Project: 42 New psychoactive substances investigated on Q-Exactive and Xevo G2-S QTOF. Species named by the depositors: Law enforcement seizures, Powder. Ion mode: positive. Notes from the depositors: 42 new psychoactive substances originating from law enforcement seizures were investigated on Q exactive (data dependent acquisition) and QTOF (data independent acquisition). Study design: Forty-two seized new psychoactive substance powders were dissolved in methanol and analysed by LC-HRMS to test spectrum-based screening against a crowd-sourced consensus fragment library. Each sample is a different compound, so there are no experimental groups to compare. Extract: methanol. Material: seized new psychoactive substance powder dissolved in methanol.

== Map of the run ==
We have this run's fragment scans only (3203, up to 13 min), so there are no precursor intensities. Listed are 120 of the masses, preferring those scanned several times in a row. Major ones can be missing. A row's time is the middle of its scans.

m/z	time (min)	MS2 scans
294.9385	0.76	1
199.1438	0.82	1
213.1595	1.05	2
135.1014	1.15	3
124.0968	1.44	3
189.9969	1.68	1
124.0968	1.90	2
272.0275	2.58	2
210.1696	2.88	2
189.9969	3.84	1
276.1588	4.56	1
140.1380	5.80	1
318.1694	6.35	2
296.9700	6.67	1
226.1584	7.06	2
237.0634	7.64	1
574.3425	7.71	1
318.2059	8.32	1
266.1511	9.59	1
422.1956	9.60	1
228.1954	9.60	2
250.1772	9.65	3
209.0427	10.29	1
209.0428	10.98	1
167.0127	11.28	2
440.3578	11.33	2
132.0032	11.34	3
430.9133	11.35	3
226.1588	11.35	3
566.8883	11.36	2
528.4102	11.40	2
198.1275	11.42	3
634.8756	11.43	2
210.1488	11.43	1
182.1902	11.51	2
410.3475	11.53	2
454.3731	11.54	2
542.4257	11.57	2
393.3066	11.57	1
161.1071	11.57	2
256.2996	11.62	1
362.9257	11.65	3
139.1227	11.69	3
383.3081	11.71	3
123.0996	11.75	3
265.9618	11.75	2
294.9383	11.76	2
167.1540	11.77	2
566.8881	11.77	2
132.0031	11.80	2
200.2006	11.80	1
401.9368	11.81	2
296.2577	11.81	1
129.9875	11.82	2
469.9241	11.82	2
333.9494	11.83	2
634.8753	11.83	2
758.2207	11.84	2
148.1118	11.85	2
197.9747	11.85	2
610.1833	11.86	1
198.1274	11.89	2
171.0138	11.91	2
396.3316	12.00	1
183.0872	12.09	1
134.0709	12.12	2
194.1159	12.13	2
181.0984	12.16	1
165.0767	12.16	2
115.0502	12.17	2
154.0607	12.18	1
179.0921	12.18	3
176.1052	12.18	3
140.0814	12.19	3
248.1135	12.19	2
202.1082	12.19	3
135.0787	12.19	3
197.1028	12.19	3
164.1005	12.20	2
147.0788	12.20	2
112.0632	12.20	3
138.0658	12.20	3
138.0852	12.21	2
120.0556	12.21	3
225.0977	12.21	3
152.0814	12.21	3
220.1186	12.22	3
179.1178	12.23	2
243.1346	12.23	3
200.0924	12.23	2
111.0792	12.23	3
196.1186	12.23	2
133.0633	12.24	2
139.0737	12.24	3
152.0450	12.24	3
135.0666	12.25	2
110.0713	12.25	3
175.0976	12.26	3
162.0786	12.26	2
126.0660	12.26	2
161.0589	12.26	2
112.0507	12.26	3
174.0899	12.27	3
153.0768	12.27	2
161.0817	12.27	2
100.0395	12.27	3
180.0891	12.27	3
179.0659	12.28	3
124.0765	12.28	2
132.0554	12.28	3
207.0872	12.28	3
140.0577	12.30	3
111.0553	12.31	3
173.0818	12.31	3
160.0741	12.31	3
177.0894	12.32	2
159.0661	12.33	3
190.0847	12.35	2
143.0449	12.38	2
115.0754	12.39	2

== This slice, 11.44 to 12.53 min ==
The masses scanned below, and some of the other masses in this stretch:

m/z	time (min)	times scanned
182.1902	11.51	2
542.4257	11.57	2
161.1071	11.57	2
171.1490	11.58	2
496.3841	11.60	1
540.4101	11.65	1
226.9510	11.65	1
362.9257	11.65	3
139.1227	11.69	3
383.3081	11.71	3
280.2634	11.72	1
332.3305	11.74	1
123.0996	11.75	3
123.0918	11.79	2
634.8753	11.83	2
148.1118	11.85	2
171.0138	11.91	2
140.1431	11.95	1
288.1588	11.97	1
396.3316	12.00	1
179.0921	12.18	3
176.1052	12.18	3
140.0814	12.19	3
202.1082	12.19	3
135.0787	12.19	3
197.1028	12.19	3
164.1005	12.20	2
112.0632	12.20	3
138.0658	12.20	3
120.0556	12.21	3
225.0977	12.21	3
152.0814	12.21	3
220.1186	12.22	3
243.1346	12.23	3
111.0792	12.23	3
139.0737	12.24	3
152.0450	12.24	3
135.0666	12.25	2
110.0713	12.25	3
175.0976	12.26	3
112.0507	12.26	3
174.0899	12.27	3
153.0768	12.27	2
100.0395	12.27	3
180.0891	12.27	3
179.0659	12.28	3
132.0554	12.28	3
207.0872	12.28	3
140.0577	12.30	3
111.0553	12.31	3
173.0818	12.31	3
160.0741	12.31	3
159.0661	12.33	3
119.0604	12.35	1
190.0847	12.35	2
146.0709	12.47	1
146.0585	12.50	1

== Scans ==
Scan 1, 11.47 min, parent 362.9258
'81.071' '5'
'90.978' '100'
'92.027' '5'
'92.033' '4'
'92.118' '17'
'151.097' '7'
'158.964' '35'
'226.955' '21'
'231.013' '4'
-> Reads as salt cluster ion. (p = 0.80)

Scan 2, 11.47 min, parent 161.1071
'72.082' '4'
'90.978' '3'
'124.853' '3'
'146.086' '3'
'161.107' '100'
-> C10H13N2+; most likely C10H12N2 as [M+H]+. No structure assigned. (p = 0.88).
Assigned peaks:
- 161.107 = precursor
- 72.082 = C4H10N+ (loss of C6H3N)
Candidates, with the chance of each:
- 1,2,3-trimethylpyrrolo[1,2-a]pyrazin-2-ium, Cc1cn2cccc2c(C)[n+]1C as [M]+ 0.09
- 2,5,6-Trimethylbenzimidazole, Cc1nc2cc(C)c(C)cc2[nH]1 as [M+H]+ 0.05
- 4,5,6-trimethyl-2H-benzimidazole, Cc1cc2c(c(C)c1C)=NCN=2 as [M+H]+ 0.04
- not listed 0.82

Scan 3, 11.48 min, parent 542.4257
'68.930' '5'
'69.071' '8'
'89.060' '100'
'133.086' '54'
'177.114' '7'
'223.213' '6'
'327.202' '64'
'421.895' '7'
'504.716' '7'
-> C27H60NO9+; most likely C27H56O9 as [M+NH4]+. No structure assigned. (p = 0.81).
Assigned peaks:
- 327.202 = C14H31O8+
- 177.114 = C8H17O4+
- 133.086 = C6H13O3+
- 89.060 = C4H9O2+
- 69.071 = C5H9+
Candidates for C27H56O9 [M+NH4]+, with the chance of each:
- CCCCCCCCCCCOCCOCCOCCOCCOCCOCCOCCOCCO 0.13
- not listed 0.87

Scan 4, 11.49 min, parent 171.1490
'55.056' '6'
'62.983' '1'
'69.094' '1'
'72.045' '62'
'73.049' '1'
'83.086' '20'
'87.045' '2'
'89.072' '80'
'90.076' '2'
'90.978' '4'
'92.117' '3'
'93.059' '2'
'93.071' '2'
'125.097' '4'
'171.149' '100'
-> Likely 3-Cyclohexyl-1,1-dimethylurea, CN(C)C(=O)NC1CCCCC1 (C9H18N2O, [M+H]+). (p = 0.71).
Assigned peaks:
- 171.149 = precursor
- 125.097 = C8H13O+ (loss of CH6N2)
- 89.072 = C3H9N2O+ (loss of C6H10)
- 83.086 = C6H11+ from *C1CCCCC1
- 72.045 = C3H6NO+ (loss of C6H13N)
- 55.056 = C4H7+
Candidates for C9H18N2O [M+H]+, with the chance of each:
- 3-Cyclohexyl-1,1-dimethylurea, CN(C)C(=O)NC1CCCCC1 0.71
- not listed 0.29

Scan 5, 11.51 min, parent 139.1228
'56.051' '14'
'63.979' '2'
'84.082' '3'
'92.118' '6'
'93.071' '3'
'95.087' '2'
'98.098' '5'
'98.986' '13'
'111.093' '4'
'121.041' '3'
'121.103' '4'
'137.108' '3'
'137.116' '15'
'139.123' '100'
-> The ion is C8H15N2+.

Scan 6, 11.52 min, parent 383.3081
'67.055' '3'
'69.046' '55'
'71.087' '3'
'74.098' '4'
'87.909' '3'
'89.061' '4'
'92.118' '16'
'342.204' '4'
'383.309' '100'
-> Fragments with one fitting formula: 89.061 C4H9O2+, 74.098 C4H12N+, 71.087 C5H11+, 69.046 C3H5N2+, 67.055 C5H7+.

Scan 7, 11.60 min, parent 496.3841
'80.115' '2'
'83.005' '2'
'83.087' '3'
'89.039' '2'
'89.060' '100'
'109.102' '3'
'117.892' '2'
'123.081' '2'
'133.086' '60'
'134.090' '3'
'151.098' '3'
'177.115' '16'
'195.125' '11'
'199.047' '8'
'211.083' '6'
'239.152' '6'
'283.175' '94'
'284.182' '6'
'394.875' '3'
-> C25H54NO8+; most likely C25H50O8 as [M+NH4]+. No structure assigned. (p = 0.91).
Assigned peaks:
- 283.175 = C12H27O7+
- 211.083 = C7H15O7+
- 199.047 = C5H11O8+
- 133.086 = C6H13O3+
- 89.060 = C4H9O2+

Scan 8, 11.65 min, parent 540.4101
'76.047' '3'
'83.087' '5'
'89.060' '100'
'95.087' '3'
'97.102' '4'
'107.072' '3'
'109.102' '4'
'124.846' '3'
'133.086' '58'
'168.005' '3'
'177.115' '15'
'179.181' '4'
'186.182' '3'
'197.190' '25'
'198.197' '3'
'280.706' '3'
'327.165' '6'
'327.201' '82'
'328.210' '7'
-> C27H58NO9+; most likely C27H54O9 as [M+NH4]+. No structure assigned. (p = 0.96).
Assigned peaks:
- 327.201 = C14H31O8+
- 327.165 = C13H27O9+
- 197.190 = C13H25O+
- 133.086 = C6H13O3+
- 89.060 = C4H9O2+
- 83.087 = C6H11+

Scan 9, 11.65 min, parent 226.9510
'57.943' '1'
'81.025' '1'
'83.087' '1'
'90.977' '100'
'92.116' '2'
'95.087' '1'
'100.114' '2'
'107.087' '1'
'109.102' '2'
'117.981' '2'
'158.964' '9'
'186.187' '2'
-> Reads as salt cluster ion. A better scan would help confirm this. (p = 0.95)

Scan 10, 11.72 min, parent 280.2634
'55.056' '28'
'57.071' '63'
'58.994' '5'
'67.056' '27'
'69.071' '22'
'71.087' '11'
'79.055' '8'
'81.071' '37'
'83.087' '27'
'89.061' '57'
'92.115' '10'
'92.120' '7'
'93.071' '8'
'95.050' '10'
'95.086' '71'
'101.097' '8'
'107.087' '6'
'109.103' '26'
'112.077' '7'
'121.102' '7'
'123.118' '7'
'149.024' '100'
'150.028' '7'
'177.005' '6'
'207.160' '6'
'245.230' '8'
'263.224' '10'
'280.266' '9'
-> The ion is C18H34NO+. (p = 0.96).
Assigned peaks:
- 280.266 = precursor
- 123.118 = C9H15+
- 121.102 = C9H13+
- 112.077 = C6H10NO+
- 109.103 = C8H13+
- 107.087 = C8H11+
- 101.097 = C6H13O+
- 95.086 = C7H11+
- 95.050 = C6H7O+
- 93.071 = C7H9+
- 83.087 = C6H11+
- 81.071 = C6H9+
- 79.055 = C6H7+
- 71.087 = C5H11+
- 69.071 = C5H9+
- 67.056 = C5H7+
- 57.071 = C4H9+
- 55.056 = C4H7+

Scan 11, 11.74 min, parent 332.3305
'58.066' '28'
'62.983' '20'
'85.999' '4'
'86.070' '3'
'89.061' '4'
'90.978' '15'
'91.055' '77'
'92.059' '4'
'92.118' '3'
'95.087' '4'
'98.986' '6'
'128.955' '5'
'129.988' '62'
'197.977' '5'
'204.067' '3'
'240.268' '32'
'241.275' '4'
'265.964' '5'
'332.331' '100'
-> [M]+ of C23H42N: Benzyl-dimethyl-tetradecylammonium, CCCCCCCCCCCCCC[N+](C)(C)Cc1ccccc1, or an isomer much like it. (p = 1.00). Likely class: Benzene and substituted derivatives.
Assigned peaks:
- 332.331 = precursor
- 240.268 = C16H34N+ (loss of C7H8)
- 95.087 = C7H11+
- 91.055 = C7H7+
- 58.066 = C3H8N+
Candidates for C23H42N [M]+, with the chance of each:
- Benzyl-dimethyl-tetradecylammonium, CCCCCCCCCCCCCC[N+](C)(C)Cc1ccccc1 0.44
- not listed 0.56

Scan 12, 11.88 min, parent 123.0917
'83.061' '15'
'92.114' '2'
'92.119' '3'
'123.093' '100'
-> C7H11N2+; most likely C7H10N2 as [M+H]+. No structure assigned. (p = 0.72).
Assigned peaks:
- 123.093 = precursor
- 83.061 = C4H7N2+ (loss of C3H4)
Candidates for C7H11N2 [M]+, with the chance of each:
- 1-methyl-3-prop-2-enylimidazol-1-ium, C=CCn1cc[n+](C)c1 0.10
- not listed 0.90

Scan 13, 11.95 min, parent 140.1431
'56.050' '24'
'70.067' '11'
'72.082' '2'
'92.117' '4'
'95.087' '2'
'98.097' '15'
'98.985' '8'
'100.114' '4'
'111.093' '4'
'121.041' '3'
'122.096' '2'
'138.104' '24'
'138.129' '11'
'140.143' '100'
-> C9H18N+; most likely C9H17N as [M+H]+. No structure assigned.

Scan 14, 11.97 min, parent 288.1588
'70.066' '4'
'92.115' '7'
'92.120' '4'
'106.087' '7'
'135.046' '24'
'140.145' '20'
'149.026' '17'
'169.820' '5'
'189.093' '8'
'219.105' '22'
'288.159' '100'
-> Fragments with one fitting formula: 140.145 C9H18N+, 106.087 C4H12NO2+, 70.066 C4H8N+.

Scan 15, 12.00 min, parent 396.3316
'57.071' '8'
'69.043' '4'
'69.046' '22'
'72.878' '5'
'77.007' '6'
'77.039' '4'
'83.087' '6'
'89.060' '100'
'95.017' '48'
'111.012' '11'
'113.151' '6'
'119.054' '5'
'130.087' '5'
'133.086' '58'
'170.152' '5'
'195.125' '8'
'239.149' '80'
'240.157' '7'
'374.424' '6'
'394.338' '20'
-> C20H46NO6+; most likely C20H42O6 as [M+NH4]+. No structure assigned. (p = 0.95). Likely class: Organooxygen compounds.
Assigned peaks:
- 239.149 = C10H23O6+
- 195.125 = C8H19O5+
- 133.086 = C6H13O3+
- 89.060 = C4H9O2+
- 83.087 = C6H11+
- 77.039 = C6H5+
- 57.071 = C4H9+
Candidates for C20H42O6 [M+NH4]+, with the chance of each:
- CCCCCCCCC(C)OCCOCCOCCOCCOCCO 0.13
- 2-[2-[2-[2-(2-decoxyethoxy)ethoxy]ethoxy]ethoxy]ethanol, CCCCCCCCCCOCCOCCOCCOCCOCCO 0.07
- CCCCCCCC(CC)OCCOCCOCCOCCOCCO 0.06
- CCCCCCC(CCC)OCCOCCOCCOCCOCCO 0.04
- not listed 0.70

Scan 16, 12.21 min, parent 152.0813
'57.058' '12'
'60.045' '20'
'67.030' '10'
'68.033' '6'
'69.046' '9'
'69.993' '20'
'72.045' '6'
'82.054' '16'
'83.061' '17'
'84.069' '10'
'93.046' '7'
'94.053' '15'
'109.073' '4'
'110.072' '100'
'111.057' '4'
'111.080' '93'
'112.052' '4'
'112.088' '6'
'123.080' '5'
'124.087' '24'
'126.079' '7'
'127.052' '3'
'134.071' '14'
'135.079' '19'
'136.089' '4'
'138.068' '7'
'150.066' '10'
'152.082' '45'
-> Ion formula probably C7H10N3O+. (p = 0.80).
Assigned peaks:
- 152.082 = precursor
- 138.068 = C6H8N3O+ (loss of CH2)
- 134.071 = C7H8N3+ (loss of H2O)
- 124.087 = C6H10N3+ (loss of CO)
- 111.057 = C5H7N2O+ (loss of C2H3N)
- 110.072 = C5H8N3+ (loss of C2H2O)
- 93.046 = C5H5N2+ (loss of C2H5NO)
- 83.061 = C4H7N2+ (loss of C3H3NO)
- 72.045 = C3H6NO+ (loss of C4H4N2)
- 69.046 = C3H5N2+ (loss of C4H5NO)
- 67.030 = C3H3N2+ (loss of C4H7NO)
- 60.045 = C2H6NO+ (loss of C5H4N2)

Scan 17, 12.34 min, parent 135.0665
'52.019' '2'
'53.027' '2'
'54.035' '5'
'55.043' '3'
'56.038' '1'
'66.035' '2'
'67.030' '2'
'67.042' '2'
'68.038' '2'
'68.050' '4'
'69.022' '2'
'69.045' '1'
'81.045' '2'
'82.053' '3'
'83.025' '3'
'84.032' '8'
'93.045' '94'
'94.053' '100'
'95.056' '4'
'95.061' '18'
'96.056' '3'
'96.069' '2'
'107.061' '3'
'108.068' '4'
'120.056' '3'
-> C6H7N4+; most likely C6H6N4 as [M+H]+. No structure assigned. (p = 0.86).
Assigned peaks:
- 95.061 = C5H7N2+ (loss of CN2)
- 93.045 = C5H5N2+ (loss of CH2N2)
- 68.050 = C4H6N+ (loss of C2HN3)
- 54.035 = C3H4N+ (loss of C3H3N3)

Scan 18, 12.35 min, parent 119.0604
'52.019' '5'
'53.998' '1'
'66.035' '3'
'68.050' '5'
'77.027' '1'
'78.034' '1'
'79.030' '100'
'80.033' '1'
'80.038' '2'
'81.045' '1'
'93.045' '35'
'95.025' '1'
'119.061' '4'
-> Ion formula probably C7H7N2+. (p = 0.81).
Assigned peaks:
- 119.061 = precursor
- 93.045 = C5H5N2+ (loss of C2H2)
- 79.030 = C4H3N2+ (loss of C3H4)
- 52.019 = C3H2N+ (loss of C4H5N)

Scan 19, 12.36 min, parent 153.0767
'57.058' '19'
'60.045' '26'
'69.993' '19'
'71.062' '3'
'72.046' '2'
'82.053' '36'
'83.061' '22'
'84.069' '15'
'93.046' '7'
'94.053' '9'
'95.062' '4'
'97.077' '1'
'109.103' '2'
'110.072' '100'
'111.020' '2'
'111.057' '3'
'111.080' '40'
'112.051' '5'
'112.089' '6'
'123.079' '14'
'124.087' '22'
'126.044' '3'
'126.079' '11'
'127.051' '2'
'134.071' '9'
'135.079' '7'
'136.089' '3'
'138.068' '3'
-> The ion is C6H9N4O+. This ion alone may not settle the call. (p = 0.92).
Assigned peaks:
- 112.051 = C4H6N3O+ (loss of C2H3N)
- 110.072 = C5H8N3+ (loss of HNCO)
- 93.046 = C5H5N2+ (loss of CH4N2O)
- 83.061 = C4H7N2+ (loss of C2H2N2O)
- 60.045 = C2H6NO+ (loss of C4H3N3)

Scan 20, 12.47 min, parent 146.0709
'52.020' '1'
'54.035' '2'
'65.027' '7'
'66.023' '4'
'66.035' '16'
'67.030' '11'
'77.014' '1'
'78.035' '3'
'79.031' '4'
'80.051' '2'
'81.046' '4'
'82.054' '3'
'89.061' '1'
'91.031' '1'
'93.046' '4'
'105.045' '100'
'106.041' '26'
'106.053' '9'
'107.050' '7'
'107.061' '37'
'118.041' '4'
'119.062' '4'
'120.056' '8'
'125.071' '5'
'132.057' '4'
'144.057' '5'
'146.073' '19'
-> The ion is C8H8N3+. (p = 0.95).
Assigned peaks:
- 146.073 = precursor
- 120.056 = C6H6N3+ (loss of C2H2)
- 119.062 = C7H7N2+ (loss of HCN)
- 107.061 = C6H7N2+ (loss of C2HN)
- 106.041 = C5H4N3+ (loss of C3H4)
- 105.045 = C6H5N2+ (loss of C2H3N)
- 81.046 = C4H5N2+ (loss of C4H3N)
- 79.031 = C4H3N2+ (loss of C4H5N)
- 67.030 = C3H3N2+ (loss of C5H5N)
- 66.035 = C4H4N+ (loss of C4H4N2)

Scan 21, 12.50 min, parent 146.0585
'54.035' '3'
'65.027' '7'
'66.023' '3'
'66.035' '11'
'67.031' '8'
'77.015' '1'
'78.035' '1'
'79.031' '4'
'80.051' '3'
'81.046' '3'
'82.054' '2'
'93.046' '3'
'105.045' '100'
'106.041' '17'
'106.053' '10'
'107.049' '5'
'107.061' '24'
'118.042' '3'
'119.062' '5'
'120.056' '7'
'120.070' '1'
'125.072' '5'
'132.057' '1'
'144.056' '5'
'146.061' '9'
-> Fragments with one fitting formula: 67.031 C3H3N2+, 66.035 C4H4N+.

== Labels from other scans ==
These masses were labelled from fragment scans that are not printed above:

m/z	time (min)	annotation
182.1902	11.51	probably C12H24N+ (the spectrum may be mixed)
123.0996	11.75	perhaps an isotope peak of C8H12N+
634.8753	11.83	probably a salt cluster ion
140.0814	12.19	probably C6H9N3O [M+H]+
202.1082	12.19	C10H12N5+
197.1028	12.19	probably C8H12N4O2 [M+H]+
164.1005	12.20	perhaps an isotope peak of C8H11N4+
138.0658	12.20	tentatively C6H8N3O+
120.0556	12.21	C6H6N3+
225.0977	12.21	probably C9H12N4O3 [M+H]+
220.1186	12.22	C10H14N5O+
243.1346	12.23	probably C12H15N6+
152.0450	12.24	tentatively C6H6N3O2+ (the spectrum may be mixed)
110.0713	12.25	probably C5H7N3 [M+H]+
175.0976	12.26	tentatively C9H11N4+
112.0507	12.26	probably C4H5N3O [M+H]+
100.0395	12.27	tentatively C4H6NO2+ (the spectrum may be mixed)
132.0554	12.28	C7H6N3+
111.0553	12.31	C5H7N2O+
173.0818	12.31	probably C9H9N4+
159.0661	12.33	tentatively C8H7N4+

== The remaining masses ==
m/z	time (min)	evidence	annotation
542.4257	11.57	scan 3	probably C27H56O9 [M+NH4]+, in a PEG-type series, so probably a contaminant
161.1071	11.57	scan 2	probably C10H12N2 [M+H]+
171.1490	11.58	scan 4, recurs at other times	likely 3-Cyclohexyl-1,1-dimethylurea, C9H18N2O [M+H]+ (perhaps background, or a peak's tail)
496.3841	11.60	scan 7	probably C25H50O8 [M+NH4]+, in a PEG-type series, so probably a contaminant
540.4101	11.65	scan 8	probably C27H54O9 [M+NH4]+, in a PEG-type series, so probably a contaminant
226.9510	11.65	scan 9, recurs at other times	probably a salt cluster ion (perhaps background, or a peak's tail)
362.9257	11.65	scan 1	probably a salt cluster ion
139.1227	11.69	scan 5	probably C8H15N2+
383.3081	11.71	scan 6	unknown
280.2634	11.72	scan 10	C18H34NO+
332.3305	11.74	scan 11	Benzyl-dimethyl-tetradecylammonium or an isomer, C23H42N [M]+, usually a lab contaminant
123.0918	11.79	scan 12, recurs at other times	probably C7H10N2 [M+H]+ (perhaps background, or a peak's tail)
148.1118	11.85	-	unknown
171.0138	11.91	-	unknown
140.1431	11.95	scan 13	probably C9H17N [M+H]+
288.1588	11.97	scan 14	unknown
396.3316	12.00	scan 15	probably C20H42O6 [M+NH4]+
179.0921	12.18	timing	probably [M+H-H2O]+ of the molecule that gives 197.1028 (C8H12N4O2)
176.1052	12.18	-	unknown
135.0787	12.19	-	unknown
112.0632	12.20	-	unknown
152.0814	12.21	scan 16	tentatively C7H10N3O+
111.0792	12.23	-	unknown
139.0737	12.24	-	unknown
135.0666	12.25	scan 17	probably C6H6N4 [M+H]+
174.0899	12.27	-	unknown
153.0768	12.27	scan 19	probably C6H9N4O+
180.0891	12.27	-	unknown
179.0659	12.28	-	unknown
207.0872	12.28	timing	probably [M+H-H2O]+ of the molecule that gives 225.0977 (C9H12N4O3)
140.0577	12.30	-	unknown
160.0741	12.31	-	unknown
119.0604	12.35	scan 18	tentatively C7H7N2+
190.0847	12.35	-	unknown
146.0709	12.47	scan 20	C8H8N3+
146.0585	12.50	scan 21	unknown

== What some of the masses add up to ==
- At 12.19 min, 2 masses probably come from one molecule, C8H12N4O2: 197.1028 [M+H]+ and 179.0921 [M+H-H2O]+.
- At 12.21 min, 2 masses probably come from one molecule, C9H12N4O3: 225.0977 [M+H]+ and 207.0872 [M+H-H2O]+.